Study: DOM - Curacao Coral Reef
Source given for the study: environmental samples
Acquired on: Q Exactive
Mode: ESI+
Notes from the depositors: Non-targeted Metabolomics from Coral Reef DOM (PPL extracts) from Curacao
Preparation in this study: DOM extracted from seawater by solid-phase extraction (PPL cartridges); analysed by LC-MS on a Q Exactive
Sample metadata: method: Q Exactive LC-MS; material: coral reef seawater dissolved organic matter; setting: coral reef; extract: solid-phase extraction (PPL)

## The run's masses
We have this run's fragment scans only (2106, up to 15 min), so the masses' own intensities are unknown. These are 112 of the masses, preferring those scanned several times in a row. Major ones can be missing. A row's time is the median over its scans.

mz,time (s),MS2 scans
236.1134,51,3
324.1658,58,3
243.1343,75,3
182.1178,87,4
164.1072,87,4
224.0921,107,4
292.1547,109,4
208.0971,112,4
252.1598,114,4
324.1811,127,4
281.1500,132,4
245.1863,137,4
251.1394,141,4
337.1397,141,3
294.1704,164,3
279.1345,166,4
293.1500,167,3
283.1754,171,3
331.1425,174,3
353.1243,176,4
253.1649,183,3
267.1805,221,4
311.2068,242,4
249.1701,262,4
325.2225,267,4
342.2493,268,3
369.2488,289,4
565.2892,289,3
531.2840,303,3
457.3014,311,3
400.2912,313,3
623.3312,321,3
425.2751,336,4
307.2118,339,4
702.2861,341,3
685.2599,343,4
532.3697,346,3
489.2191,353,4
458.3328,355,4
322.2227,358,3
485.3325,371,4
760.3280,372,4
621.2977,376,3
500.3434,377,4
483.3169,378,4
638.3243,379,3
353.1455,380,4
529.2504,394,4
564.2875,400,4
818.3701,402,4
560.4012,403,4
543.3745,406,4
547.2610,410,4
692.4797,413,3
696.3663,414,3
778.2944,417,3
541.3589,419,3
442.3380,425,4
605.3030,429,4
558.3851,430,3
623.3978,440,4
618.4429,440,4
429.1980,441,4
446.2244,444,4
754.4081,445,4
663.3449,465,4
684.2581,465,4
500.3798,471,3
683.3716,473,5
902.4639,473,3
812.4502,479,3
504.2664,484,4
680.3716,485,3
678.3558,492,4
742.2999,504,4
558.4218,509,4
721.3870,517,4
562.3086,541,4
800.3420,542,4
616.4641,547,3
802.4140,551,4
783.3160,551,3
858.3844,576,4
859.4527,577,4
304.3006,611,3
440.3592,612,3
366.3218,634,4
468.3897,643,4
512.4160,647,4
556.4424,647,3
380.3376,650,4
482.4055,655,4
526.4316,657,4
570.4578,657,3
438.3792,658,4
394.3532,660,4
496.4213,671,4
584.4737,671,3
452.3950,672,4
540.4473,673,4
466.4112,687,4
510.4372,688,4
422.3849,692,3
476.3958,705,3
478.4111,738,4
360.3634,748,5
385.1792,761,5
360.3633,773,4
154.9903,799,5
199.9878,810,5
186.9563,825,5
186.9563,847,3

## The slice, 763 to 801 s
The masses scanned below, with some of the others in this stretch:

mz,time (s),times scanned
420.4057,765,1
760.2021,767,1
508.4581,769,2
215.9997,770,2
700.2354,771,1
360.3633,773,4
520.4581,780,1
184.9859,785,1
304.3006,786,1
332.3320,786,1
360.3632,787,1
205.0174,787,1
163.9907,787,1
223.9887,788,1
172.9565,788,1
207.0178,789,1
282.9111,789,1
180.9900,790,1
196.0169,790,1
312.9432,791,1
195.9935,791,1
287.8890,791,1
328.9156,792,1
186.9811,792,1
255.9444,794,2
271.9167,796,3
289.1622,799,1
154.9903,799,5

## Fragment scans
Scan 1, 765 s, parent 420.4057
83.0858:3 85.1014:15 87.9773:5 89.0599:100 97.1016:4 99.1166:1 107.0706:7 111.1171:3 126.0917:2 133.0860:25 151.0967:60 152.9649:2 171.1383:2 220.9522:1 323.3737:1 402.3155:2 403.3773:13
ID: Tentatively 2-[2-(2-octadecoxyethoxy)ethoxy]ethanol, CCCCCCCCCCCCCCCCCCOCCOCCOCCO or a related isomer (C24H50O4, [M+NH4]+). Class: Organooxygen compounds.
Fragment ions: 403.3773 C24H51O4+ (loss of NH3) | 151.0967 C6H15O4+ | 107.0706 C4H11O3+ | 85.1014 C6H13+

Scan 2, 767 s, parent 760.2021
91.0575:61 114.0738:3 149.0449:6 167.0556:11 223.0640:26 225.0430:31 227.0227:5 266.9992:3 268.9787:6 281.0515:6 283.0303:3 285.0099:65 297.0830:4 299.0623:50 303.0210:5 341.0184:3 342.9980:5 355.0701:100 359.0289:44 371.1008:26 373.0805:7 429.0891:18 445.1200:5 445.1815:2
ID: Reads as siloxane background ion.

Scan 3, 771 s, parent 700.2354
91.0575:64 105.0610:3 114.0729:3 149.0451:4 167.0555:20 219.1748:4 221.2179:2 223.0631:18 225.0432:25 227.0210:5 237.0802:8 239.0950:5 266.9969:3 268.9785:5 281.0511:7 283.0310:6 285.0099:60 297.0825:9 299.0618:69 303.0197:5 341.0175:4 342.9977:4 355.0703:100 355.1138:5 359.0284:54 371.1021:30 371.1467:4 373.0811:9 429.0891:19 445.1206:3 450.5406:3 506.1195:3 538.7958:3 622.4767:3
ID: Reads as siloxane background ion.

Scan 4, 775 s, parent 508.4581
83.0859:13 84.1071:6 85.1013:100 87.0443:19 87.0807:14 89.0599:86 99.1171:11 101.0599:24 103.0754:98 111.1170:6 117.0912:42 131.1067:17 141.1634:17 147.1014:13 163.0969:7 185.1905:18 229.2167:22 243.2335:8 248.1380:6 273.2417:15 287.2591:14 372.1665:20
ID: By mass alone: 163.0969 C7H15O4+, 147.1014 C7H15O3+, 141.1634 C10H21+, 131.1067 C7H15O2+, 117.0912 C6H13O2+, 111.1170 C8H15+, 103.0754 C5H11O2+, 101.0599 C5H9O2+, 99.1171 C7H15+, 89.0599 C4H9O2+, 87.0807 C5H11O+, 87.0443 C4H7O2+, 85.1013 C6H13+, 83.0859 C6H11+.

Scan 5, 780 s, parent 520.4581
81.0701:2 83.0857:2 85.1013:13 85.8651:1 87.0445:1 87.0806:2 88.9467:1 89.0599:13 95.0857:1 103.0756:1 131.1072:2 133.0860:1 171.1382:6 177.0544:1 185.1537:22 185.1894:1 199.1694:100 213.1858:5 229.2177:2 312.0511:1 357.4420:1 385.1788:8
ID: Ranked ion formulas (unconfirmed): C29H62NO6+, score 0.79. Top candidate: [M+NH4]+ of C29H58O6. Assuming C29H62NO6+: fragments: 213.1858 C13H25O2+, 199.1694 C12H23O2+, 185.1537 C11H21O2+, 171.1382 C10H19O2+, 85.1013 C6H13+.

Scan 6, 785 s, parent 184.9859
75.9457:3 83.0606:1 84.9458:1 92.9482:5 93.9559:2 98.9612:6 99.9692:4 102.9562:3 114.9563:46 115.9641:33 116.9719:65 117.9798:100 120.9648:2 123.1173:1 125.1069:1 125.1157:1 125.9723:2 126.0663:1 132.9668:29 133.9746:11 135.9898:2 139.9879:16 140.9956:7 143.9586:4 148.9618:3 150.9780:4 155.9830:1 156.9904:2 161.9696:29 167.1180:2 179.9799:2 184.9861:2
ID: Reads as inorganic or metal-containing ion.

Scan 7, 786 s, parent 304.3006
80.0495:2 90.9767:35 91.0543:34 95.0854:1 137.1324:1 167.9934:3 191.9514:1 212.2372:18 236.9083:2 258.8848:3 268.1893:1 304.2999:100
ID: Composition C21H38N+; not identified further. Class: Benzene and substituted derivatives.
Fragment ions: 304.2999 precursor | 212.2372 C14H30N+ (loss of C7H8) | 91.0543 C7H7+ | 80.0495 C5H6N+

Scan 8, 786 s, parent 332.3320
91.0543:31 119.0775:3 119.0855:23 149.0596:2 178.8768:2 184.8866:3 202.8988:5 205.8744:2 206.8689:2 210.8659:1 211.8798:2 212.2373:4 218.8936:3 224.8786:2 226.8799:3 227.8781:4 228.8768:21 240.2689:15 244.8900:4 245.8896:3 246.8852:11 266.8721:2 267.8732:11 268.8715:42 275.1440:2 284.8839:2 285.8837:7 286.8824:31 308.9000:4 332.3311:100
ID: Tentative composition C23H42N+.

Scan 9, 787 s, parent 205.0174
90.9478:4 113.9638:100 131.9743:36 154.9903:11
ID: Reads as inorganic or metal-containing ion.

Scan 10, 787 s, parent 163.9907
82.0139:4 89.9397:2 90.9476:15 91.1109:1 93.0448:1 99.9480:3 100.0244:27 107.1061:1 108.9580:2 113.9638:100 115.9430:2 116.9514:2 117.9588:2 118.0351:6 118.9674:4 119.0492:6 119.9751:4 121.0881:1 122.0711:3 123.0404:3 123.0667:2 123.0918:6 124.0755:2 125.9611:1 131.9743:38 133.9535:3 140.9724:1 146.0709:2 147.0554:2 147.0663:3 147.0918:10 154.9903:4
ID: Likely iron adduct ion: FeC5H6N3+.

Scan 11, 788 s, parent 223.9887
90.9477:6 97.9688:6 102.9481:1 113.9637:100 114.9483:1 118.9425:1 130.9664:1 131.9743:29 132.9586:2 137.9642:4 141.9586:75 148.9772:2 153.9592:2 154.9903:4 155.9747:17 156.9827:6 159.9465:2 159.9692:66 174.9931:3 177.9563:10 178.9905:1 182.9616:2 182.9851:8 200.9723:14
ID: Reads as inorganic or metal-containing ion.

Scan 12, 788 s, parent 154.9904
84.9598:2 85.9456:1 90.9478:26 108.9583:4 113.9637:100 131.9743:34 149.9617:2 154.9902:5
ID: Reads as inorganic or metal-containing ion.

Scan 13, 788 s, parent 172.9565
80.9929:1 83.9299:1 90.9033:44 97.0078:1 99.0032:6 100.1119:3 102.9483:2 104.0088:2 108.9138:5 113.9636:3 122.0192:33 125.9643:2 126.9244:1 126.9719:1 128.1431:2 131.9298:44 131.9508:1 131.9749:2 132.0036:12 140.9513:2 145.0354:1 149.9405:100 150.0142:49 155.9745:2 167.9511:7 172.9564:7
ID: Likely iron adduct ion: FeC4H6N2Cl+.

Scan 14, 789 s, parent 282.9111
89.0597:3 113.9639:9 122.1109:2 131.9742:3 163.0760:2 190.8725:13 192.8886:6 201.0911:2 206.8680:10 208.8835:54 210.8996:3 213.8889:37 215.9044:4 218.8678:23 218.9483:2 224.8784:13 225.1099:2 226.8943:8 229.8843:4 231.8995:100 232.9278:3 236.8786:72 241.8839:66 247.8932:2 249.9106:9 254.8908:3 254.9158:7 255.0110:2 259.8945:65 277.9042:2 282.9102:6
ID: Reads as inorganic or metal-containing ion.

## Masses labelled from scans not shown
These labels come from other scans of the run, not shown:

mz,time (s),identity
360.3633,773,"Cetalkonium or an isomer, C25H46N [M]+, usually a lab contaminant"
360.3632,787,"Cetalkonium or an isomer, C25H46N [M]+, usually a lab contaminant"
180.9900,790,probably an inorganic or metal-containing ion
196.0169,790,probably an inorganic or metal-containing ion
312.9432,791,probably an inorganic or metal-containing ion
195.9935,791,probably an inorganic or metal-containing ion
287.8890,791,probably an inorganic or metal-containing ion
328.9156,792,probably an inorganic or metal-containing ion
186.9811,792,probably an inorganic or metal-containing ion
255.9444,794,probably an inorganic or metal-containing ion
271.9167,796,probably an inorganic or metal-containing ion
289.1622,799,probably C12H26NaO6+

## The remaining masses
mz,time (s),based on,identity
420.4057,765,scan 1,"tentatively 2-[2-(2-octadecoxyethoxy)ethoxy]ethanol or an isomer, C24H50O4 [M+NH4]+, usually a lab contaminant"
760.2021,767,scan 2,probably a siloxane background ion
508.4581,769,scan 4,no label
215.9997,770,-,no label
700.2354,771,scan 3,probably a siloxane background ion
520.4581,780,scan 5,no label
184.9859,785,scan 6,probably an inorganic or metal-containing ion
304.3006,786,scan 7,C21H38N+
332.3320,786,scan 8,tentatively C23H42N+
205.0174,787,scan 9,probably an inorganic or metal-containing ion
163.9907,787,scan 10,probably an iron adduct ion
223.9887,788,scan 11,probably an inorganic or metal-containing ion
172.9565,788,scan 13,probably an iron adduct ion
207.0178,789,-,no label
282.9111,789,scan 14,probably an inorganic or metal-containing ion
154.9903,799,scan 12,probably an inorganic or metal-containing ion